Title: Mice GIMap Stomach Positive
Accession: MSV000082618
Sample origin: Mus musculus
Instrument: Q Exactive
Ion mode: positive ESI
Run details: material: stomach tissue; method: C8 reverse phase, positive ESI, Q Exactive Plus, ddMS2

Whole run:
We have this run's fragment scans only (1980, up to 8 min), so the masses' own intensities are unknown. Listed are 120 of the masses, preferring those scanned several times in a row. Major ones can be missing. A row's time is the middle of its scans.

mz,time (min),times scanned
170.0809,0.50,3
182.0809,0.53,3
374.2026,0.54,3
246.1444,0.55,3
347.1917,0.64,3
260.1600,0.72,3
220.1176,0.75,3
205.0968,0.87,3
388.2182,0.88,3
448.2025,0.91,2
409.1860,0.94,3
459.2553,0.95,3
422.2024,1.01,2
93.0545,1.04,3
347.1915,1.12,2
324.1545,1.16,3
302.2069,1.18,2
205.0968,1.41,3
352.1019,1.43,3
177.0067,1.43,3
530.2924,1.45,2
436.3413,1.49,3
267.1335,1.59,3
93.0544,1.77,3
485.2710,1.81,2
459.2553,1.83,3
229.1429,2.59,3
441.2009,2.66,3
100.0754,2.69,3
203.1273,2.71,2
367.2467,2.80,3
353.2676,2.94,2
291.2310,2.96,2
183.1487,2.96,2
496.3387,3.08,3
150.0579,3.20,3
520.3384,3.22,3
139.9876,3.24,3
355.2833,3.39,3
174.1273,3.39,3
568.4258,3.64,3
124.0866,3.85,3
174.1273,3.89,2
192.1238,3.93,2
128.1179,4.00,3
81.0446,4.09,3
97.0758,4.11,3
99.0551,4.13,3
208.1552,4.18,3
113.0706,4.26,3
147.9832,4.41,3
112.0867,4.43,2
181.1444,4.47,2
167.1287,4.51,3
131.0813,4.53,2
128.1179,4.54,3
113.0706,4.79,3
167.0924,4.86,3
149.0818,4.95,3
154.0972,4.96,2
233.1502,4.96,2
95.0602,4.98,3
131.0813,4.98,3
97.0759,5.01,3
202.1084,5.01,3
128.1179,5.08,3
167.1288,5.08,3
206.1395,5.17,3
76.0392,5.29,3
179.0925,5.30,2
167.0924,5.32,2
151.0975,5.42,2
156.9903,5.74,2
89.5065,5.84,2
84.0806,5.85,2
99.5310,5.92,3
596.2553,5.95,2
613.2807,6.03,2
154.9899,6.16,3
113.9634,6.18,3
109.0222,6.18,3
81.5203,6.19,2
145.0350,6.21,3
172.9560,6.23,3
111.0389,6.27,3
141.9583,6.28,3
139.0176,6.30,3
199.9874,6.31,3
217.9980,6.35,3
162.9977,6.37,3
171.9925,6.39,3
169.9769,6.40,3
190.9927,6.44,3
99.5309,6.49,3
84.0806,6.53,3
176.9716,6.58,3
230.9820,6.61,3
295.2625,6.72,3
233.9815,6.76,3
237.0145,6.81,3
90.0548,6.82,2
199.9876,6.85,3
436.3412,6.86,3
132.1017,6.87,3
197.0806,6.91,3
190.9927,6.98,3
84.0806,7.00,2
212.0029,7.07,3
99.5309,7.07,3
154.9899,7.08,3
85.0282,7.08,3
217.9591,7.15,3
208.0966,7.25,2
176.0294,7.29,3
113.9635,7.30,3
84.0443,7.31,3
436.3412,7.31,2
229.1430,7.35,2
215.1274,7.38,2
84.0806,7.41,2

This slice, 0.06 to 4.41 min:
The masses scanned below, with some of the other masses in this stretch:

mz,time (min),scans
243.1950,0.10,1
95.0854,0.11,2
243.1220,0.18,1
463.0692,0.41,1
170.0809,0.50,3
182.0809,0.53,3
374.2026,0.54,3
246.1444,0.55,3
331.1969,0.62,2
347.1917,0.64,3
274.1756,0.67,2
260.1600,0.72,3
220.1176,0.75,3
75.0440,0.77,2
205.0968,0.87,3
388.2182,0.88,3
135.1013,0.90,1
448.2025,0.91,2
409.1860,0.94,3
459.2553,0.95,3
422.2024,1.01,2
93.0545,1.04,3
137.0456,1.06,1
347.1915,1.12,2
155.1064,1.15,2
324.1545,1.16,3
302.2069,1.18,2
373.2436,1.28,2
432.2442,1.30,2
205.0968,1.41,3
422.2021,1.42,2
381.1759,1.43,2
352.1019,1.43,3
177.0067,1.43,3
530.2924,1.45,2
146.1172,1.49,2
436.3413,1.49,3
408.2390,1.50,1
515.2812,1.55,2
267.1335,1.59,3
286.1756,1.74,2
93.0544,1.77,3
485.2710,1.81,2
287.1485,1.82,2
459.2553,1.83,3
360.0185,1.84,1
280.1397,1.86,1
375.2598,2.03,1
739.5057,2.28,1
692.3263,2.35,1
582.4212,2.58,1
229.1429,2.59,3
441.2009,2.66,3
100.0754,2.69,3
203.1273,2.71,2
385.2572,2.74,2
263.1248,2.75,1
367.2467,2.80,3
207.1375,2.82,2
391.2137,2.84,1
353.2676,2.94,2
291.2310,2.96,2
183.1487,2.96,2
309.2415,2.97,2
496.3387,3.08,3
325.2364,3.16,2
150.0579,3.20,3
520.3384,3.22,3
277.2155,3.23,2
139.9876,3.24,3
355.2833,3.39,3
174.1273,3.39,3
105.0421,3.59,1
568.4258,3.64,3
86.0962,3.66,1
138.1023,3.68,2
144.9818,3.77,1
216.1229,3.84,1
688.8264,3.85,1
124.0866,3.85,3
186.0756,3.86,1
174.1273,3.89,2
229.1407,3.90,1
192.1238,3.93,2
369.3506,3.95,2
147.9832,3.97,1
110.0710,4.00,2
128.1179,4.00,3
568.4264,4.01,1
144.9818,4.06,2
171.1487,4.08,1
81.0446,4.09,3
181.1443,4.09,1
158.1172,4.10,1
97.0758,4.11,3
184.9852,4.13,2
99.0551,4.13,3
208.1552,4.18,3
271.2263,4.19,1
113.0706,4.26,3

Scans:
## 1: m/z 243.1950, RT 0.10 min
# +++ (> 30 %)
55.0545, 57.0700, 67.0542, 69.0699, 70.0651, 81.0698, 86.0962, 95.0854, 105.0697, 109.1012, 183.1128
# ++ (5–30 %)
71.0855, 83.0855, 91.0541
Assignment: Small ions: 95.0854 C7H11+, 81.0698 C6H9+, 69.0699 C5H9+, 57.0700 C4H9+, 55.0545 C4H7+. No formula scored well. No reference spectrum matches.

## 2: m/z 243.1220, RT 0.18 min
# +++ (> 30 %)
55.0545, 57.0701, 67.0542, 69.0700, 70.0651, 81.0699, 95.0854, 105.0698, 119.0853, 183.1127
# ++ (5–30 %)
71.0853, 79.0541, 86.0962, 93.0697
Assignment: Precursor loses C6H10O5 to 81.0699. Small ions: 95.0854 C7H11+, 81.0699 C6H9+, 70.0651 C4H8N+, 67.0542 C5H7+, 57.0701 C4H9+. Possible markers: 70.0651 (proline immonium). No formula scored well. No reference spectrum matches.

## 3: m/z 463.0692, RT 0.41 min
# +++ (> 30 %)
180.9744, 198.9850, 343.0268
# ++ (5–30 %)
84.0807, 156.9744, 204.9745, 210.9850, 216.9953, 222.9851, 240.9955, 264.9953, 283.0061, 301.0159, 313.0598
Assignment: Precursor loses C6H12O6 to 283.0061. Small ions: 84.0807 C5H10N+. Candidate ion formulas, none certain: C19H21ClN2NaO6S+ 0.09. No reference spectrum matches.

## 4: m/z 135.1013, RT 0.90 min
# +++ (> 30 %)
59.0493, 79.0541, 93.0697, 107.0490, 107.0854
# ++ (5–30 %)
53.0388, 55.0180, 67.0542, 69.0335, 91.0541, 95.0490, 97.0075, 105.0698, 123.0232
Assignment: Assigned ions: 69.0335 C4H5O+, 67.0542 C5H7+, 59.0493 C3H7O+, 55.0180 C3H3O+, 53.0388 C4H5+. Tentative composition C6H15O3+.

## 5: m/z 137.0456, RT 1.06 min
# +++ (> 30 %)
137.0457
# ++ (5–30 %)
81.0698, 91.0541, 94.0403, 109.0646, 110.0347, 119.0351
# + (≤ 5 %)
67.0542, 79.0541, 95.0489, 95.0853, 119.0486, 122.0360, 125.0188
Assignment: Precursor loses H2O to 119.0351, HCN to 110.0347, HNCO to 94.0403. Fragments: 119.0351 C5H3N4+, 110.0347 C4H4N3O+, 94.0403 C4H4N3+. The ion is C5H5N4O+.

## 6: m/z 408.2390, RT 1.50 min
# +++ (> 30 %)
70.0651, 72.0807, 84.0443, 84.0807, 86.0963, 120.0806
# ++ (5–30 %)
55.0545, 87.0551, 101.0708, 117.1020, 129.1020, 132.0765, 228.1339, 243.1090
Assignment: Small ions: 120.0806 C8H10N+, 86.0963 C5H12N+, 84.0807 C5H10N+, 72.0807 C4H10N+, 70.0651 C4H8N+. Possible markers: 120.0806 (phenylalanine immonium), 86.0963 (leucine or isoleucine immonium), 84.0807 (lysine or pipecolate immonium). Candidate ion formulas, none certain: C23H30N5O2+ 0.36. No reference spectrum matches.

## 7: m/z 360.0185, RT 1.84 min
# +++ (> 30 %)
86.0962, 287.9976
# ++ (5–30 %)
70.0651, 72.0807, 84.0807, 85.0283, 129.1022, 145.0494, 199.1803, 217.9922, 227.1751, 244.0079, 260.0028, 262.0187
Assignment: Small ions: 86.0962 C5H12N+, 85.0283 C4H5O2+, 84.0807 C5H10N+, 72.0807 C4H10N+, 70.0651 C4H8N+. Possible markers: 86.0962 (leucine or isoleucine immonium). Candidate ion formulas, none certain: C12H15BrN3O5+ 0.17. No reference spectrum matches.

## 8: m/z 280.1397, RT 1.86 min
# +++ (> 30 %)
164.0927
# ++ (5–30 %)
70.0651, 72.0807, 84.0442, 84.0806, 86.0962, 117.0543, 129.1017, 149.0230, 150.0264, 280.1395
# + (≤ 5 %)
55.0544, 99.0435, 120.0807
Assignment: [M+H]+ of C12H17N5O3; best candidate, uncertain: N6-Ethyl-deoxyadenosine, CCNc1ncnc2c1ncn2C1CC(O)C(CO)O1. Confidence 0.64.
Structure candidates for C12H17N5O3 [M+H]+, most likely first:
- N6-Ethyl-deoxyadenosine, CCNc1ncnc2c1ncn2C1CC(O)C(CO)O1 0.64
- CN(C)c1ncnc2c1ncn2C1CC(O)C(CO)O1 0.08
- not listed 0.28

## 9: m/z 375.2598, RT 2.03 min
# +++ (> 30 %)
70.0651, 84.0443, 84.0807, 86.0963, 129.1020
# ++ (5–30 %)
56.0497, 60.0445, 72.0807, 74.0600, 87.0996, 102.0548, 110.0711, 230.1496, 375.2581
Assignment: Candidate ion formulas, none certain: C17H35N4O5+ 0.71. The first would be C17H34N4O5 as [M+H]+. Under C17H35N4O5+: assigned product ions: 129.1020 C6H13N2O+, 86.0963 C5H12N+, 84.0807 C5H10N+, 70.0651 C4H8N+. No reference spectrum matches.

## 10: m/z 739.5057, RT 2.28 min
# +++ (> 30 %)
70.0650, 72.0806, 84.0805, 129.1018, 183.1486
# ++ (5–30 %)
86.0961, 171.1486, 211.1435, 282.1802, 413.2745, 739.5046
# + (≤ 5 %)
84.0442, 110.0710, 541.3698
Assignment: Small ions: 129.1018 C6H13N2O+, 86.0961 C5H12N+, 84.0805 C5H10N+, 72.0806 C4H10N+, 70.0650 C4H8N+. Possible markers: 86.0961 (leucine or isoleucine immonium), 84.0805 (lysine or pipecolate immonium), 70.0650 (proline immonium). No formula scored well. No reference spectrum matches.

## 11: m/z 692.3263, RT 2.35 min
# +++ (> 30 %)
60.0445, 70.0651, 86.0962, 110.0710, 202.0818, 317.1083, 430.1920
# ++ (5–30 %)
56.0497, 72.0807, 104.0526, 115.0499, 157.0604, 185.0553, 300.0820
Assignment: Small ions: 115.0499 C4H7N2O2+, 110.0710 C5H8N3+, 86.0962 C5H12N+, 70.0651 C4H8N+, 60.0445 C2H6NO+. Possible markers: 110.0710 (histidine immonium), 70.0651 (proline immonium). No formula scored well. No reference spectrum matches.

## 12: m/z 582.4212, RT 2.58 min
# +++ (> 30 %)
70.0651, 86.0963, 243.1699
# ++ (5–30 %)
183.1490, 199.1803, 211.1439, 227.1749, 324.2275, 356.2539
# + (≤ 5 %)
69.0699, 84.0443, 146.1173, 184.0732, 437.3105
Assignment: Tentative composition C30H56N5O6+. Another ion of the same compound would help confirm this. Confidence 0.62.

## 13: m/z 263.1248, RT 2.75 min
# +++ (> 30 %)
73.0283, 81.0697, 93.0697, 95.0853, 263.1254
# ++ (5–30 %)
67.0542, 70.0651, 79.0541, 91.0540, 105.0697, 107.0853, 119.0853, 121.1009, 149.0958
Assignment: Small ions: 95.0853 C7H11+, 93.0697 C7H9+, 81.0697 C6H9+, 73.0283 C3H5O2+, 67.0542 C5H7+. No formula scored well. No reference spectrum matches.

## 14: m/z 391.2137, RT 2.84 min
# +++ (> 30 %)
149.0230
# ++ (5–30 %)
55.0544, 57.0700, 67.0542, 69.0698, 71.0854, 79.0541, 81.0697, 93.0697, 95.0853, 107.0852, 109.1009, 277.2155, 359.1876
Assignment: Precursor loses CH4O to 359.1876. Small ions: 95.0853 C7H11+, 93.0697 C7H9+, 81.0697 C6H9+, 71.0854 C5H11+, 67.0542 C5H7+. Candidate ion formulas, none certain: C19H35O6S+ 0.28; C21H32N2O3P+ 0.19. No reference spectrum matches.

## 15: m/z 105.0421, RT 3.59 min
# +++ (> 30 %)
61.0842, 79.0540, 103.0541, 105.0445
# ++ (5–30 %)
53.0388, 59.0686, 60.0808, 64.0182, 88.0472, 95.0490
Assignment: The ion is C4H6N2Na+. Another ion of the same compound would help confirm this.

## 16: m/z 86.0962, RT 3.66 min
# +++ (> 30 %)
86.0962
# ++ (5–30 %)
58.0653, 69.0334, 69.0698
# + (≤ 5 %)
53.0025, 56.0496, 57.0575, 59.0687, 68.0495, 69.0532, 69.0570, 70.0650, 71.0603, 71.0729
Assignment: Precursor loses NH3 to 69.0698, C2H4 to 58.0653. Assigned product ions: 70.0650 C4H8N+, 69.0698 C5H9+, 58.0653 C3H8N+, 56.0496 C3H6N+. Likely formula C5H11N ([M+H]+, ion C5H12N+). Confidence 0.79.

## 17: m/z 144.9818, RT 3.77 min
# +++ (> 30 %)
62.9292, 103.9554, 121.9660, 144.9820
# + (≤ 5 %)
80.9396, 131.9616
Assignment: Reads as inorganic or metal-containing ion. Confidence 0.80.

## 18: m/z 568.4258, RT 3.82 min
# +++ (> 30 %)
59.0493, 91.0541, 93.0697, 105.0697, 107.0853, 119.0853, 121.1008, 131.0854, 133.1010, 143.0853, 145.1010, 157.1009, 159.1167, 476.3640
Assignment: Small ions: 145.1010 C11H13+, 133.1010 C10H13+, 119.0853 C9H11+, 105.0697 C8H9+, 59.0493 C3H7O+. Candidate ion formulas, none certain: C38H54N3O+ 0.09. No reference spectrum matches.

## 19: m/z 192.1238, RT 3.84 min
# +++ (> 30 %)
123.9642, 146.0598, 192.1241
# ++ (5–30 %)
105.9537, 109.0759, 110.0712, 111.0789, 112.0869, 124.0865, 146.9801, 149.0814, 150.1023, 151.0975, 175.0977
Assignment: Precursor loses NH3 to 175.0977. Fragment formulas: 175.0977 C9H11N4+, 151.0975 C7H11N4+, 110.0712 C5H8N3+, 109.0759 C6H9N2+. Tentative composition C9H14N5+.

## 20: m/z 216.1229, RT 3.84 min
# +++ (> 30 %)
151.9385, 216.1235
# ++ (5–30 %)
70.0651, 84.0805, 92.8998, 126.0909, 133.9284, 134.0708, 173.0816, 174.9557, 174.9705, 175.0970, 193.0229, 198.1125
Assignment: Precursor loses H2O to 198.1125, C5H8O4 to 84.0805, C6H10O4 to 70.0651. Tentative composition C10H18NO4+. This spectrum alone may not be enough to confirm it.

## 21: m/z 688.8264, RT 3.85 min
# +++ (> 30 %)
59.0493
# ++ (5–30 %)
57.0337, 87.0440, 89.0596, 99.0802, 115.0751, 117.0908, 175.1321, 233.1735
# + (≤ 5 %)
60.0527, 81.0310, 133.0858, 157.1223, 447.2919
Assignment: Small ions: 117.0908 C6H13O2+, 115.0751 C6H11O2+, 87.0440 C4H7O2+, 59.0493 C3H7O+, 57.0337 C3H5O+. No formula scored well. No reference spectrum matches.

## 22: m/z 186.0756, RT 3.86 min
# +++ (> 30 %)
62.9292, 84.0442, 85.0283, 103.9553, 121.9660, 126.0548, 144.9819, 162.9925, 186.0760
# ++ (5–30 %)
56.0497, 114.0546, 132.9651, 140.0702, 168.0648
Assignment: Precursor loses H2O to 168.0648, CH2O2 to 140.0702, C2H4O2 to 126.0548. Fragment formulas: 126.0548 C6H8NO2+, 84.0442 C4H6NO+. Tentative composition C8H12NO4+.

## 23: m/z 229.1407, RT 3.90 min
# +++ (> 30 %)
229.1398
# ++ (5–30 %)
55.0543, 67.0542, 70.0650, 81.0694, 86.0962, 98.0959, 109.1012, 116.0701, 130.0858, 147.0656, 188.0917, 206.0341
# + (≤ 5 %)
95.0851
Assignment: Small ions: 98.0959 C6H12N+, 86.0962 C5H12N+, 70.0650 C4H8N+. Possible markers: 86.0962 (leucine or isoleucine immonium), 70.0650 (proline immonium). No formula scored well. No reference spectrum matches.

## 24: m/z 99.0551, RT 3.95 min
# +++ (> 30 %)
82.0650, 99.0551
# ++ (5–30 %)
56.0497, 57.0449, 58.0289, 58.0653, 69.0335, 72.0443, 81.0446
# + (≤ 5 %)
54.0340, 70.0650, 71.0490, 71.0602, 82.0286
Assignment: Precursor loses H2O to 81.0446, HCN to 72.0443, C2H2O to 57.0449, HNCO to 56.0497. Assigned ions: 72.0443 C3H6NO+, 58.0289 C2H4NO+, 57.0449 C2H5N2+, 56.0497 C3H6N+. The ion is C4H7N2O+.

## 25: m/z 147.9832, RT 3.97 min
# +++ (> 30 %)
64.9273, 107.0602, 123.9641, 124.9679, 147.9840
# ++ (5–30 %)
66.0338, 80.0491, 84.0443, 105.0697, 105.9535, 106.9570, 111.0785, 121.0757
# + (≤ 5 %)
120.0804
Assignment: Reads as inorganic or metal-containing ion. Confidence 0.80.

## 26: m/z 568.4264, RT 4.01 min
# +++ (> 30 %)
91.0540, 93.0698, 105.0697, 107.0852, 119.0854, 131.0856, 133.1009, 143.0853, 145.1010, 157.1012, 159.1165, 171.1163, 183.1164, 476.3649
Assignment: Small ions: 145.1010 C11H13+, 133.1009 C10H13+, 119.0854 C9H11+, 105.0697 C8H9+, 93.0698 C7H9+. Candidate ion formulas, none certain: C36H59NO2P+ 0.23. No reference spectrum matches.

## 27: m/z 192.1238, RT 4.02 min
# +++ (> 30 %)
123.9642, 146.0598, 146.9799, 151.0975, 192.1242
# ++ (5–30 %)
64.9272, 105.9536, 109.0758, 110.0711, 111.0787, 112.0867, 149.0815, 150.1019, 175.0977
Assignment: Precursor loses NH3 to 175.0977. Assigned ions: 151.0975 C7H11N4+, 110.0711 C5H8N3+, 109.0758 C6H9N2+. Tentative composition C9H14N5+.

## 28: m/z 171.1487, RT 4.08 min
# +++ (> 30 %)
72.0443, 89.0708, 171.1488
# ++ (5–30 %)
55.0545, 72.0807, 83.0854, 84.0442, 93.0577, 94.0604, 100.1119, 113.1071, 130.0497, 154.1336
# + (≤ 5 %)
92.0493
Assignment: Assigned product ions: 100.1119 C6H14N+, 89.0708 C3H9N2O+, 72.0443 C3H6NO+. Likely formula C9H18N2O ([M+H]+, ion C9H19N2O+). Confidence 0.77.

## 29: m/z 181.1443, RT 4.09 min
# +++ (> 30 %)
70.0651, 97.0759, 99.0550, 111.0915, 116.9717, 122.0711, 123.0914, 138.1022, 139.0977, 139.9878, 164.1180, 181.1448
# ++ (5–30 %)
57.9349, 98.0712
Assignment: Precursor loses NH3 to 164.1180, C3H6 to 139.0977, C3H9N to 122.0711. Fragments: 138.1022 C7H12N3+, 97.0759 C5H9N2+. The ion is C9H17N4+. Confidence 0.95.

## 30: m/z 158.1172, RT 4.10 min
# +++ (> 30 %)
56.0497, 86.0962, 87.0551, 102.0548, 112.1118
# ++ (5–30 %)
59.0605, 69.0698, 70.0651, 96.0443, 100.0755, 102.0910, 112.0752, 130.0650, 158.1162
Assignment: Precursor loses CH2O2 to 112.1118, C2H6O to 112.0752, C4H8 to 102.0548. Assigned product ions: 112.1118 C7H14N+, 102.0548 C4H8NO2+, 86.0962 C5H12N+, 70.0651 C4H8N+, 69.0698 C5H9+, 56.0497 C3H6N+. Likely formula C8H15NO2 ([M+H]+, ion C8H16NO2+). Confidence 0.86.
Structure candidates for C8H15NO2 [M+H]+, most likely first:
- 2-(ethenylamino)-4-methylpentanoic acid, C=CNC(CC(C)C)C(=O)O 0.13
- 2-methyl-4-(2-methylpropyl)-1,3-oxazolidin-5-one, CC(C)CC1NC(C)OC1=O 0.04
- not listed 0.83

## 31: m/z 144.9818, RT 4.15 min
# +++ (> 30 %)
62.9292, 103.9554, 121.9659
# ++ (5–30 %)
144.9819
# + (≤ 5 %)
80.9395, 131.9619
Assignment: Reads as inorganic or metal-containing ion. Confidence 0.80.

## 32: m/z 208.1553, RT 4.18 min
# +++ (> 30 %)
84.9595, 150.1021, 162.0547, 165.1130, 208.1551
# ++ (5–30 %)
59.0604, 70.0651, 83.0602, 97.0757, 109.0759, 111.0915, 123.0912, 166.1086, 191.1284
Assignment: Precursor loses NH3 to 191.1284, C3H6 to 166.1086. Peaks explained: 191.1284 C10H15N4+, 165.1130 C8H13N4+, 150.1021 C8H12N3+, 111.0915 C6H11N2+, 97.0757 C5H9N2+, 70.0651 C4H8N+. Tentative composition C10H18N5+. Confidence 0.71.

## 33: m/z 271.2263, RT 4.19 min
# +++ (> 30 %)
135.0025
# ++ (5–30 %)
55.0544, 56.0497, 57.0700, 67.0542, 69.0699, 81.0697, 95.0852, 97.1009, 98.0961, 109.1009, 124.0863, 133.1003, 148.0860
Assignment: Tentative composition C16H31O3+. This spectrum alone may not be enough to confirm it.

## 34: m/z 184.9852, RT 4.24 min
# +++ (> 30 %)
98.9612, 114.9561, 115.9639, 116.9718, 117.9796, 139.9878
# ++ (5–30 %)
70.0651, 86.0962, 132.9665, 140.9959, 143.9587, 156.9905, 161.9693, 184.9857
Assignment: Reads as inorganic or metal-containing ion. Confidence 0.80.

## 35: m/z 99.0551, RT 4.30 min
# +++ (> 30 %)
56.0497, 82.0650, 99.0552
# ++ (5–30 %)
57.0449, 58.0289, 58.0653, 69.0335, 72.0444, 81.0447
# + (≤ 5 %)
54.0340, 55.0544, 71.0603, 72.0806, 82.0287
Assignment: Precursor loses H2O to 81.0447, HCN to 72.0444, C2H2O to 57.0449, HNCO to 56.0497. Likely formula C4H6N2O ([M+H]+, ion C4H7N2O+). Confidence 0.91.

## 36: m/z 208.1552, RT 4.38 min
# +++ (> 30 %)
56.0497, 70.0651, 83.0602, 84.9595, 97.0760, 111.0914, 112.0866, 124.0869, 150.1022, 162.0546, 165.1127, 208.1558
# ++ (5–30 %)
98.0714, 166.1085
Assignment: Precursor loses C3H6 to 166.1085. Peaks explained: 165.1127 C8H13N4+, 150.1022 C8H12N3+, 124.0869 C6H10N3+, 97.0760 C5H9N2+, 70.0651 C4H8N+, 56.0497 C3H6N+. Tentative composition C10H18N5+. Confidence 0.71.

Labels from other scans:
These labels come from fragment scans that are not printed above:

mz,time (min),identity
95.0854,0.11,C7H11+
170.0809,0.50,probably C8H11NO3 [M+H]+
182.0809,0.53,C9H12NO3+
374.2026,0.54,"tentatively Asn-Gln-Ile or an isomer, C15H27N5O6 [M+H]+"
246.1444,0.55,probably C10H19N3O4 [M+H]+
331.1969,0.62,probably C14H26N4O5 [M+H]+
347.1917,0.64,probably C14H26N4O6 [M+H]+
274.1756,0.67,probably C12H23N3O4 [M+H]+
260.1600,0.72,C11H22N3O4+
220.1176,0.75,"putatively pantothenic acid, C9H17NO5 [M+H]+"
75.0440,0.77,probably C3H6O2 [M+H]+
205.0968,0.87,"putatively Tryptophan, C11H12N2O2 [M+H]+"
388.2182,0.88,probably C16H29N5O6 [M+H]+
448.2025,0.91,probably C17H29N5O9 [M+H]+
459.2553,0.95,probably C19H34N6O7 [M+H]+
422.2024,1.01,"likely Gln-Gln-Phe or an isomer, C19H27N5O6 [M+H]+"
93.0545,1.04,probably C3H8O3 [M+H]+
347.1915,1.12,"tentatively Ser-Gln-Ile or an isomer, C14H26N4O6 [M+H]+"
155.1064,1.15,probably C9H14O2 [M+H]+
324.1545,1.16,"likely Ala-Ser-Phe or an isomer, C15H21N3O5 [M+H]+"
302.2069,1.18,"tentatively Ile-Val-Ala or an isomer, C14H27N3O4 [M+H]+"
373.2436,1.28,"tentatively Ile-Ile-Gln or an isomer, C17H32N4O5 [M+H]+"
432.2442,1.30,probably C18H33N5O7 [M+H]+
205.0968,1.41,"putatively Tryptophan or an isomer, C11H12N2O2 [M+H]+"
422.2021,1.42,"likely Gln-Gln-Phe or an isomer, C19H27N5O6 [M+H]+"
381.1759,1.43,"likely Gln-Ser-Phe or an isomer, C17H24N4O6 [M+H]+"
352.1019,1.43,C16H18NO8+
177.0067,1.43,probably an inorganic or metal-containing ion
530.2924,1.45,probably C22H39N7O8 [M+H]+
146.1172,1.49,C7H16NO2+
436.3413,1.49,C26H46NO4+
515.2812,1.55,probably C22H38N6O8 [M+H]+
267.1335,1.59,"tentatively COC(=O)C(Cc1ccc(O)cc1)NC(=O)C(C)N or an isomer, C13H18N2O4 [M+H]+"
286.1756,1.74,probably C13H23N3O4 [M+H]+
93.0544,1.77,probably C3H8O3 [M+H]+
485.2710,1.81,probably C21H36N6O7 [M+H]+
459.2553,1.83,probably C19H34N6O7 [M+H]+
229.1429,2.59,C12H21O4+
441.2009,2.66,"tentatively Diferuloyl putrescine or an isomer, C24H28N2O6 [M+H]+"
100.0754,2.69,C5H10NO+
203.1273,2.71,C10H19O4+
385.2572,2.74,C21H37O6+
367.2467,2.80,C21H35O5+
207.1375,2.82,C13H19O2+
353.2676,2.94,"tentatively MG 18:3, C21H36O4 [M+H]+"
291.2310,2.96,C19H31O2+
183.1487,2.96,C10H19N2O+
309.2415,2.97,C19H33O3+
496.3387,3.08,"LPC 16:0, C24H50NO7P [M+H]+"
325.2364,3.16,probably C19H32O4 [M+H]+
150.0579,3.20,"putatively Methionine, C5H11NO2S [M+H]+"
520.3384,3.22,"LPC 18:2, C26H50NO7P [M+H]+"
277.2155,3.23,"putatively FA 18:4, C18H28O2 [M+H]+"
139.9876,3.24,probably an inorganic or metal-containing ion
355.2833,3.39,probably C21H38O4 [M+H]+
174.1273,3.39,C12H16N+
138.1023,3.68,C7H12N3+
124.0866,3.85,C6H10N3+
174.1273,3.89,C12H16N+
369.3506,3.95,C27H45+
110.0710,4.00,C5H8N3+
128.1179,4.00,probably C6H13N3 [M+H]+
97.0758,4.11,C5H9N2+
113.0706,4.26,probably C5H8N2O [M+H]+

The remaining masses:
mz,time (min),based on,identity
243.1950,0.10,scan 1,unlabelled
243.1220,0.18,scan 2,unlabelled
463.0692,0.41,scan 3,unlabelled
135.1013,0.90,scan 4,tentatively C6H15O3+
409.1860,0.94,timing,probably [2M+H]+ of the molecule that gives 205.0968 (putatively Tryptophan)
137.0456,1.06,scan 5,probably C5H5N4O+
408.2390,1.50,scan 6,unlabelled
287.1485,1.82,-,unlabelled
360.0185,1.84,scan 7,unlabelled
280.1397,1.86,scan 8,"tentatively N6-Ethyl-deoxyadenosine, C12H17N5O3 [M+H]+"
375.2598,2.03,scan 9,unlabelled
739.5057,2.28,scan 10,unlabelled
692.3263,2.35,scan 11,unlabelled
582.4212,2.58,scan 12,tentatively C30H56N5O6+
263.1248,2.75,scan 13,unlabelled
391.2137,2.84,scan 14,unlabelled
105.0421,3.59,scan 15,probably C4H6N2Na+
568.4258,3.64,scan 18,unlabelled
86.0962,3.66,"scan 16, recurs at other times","probably C5H11N [M+H]+ (perhaps background, or a peak's tail)"
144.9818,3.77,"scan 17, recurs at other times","probably an inorganic or metal-containing ion (perhaps background, or a peak's tail)"
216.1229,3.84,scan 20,tentatively C10H18NO4+
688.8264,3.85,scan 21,unlabelled
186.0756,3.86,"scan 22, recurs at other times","tentatively C8H12NO4+ (perhaps background, or a peak's tail)"
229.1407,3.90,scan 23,unlabelled
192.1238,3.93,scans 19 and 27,tentatively C9H14N5+
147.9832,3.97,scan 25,probably an inorganic or metal-containing ion
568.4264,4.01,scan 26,unlabelled
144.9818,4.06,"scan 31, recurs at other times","probably an inorganic or metal-containing ion (perhaps background, or a peak's tail)"
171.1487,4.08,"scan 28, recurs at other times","probably C9H18N2O [M+H]+ (perhaps background, or a peak's tail)"
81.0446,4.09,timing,probably [M+H-H2O]+ of the molecule that gives 99.0551 (C4H6N2O)
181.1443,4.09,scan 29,C9H17N4+
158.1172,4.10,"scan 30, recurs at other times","probably C8H15NO2 [M+H]+ (perhaps background, or a peak's tail)"
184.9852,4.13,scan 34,probably an inorganic or metal-containing ion
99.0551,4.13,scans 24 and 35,probably C4H6N2O [M+H]+
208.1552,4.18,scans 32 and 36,tentatively C10H18N5+
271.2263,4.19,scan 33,tentatively C16H31O3+

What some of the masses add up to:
- At 0.87 min, 2 masses probably come from one molecule, putatively Tryptophan (C11H12N2O2): 205.0968 [M+H]+ and 409.1860 [2M+H]+.
- At 4.13 min, 2 masses probably come from one molecule, C4H6N2O: 99.0551 [M+H]+ and 81.0446 [M+H-H2O]+.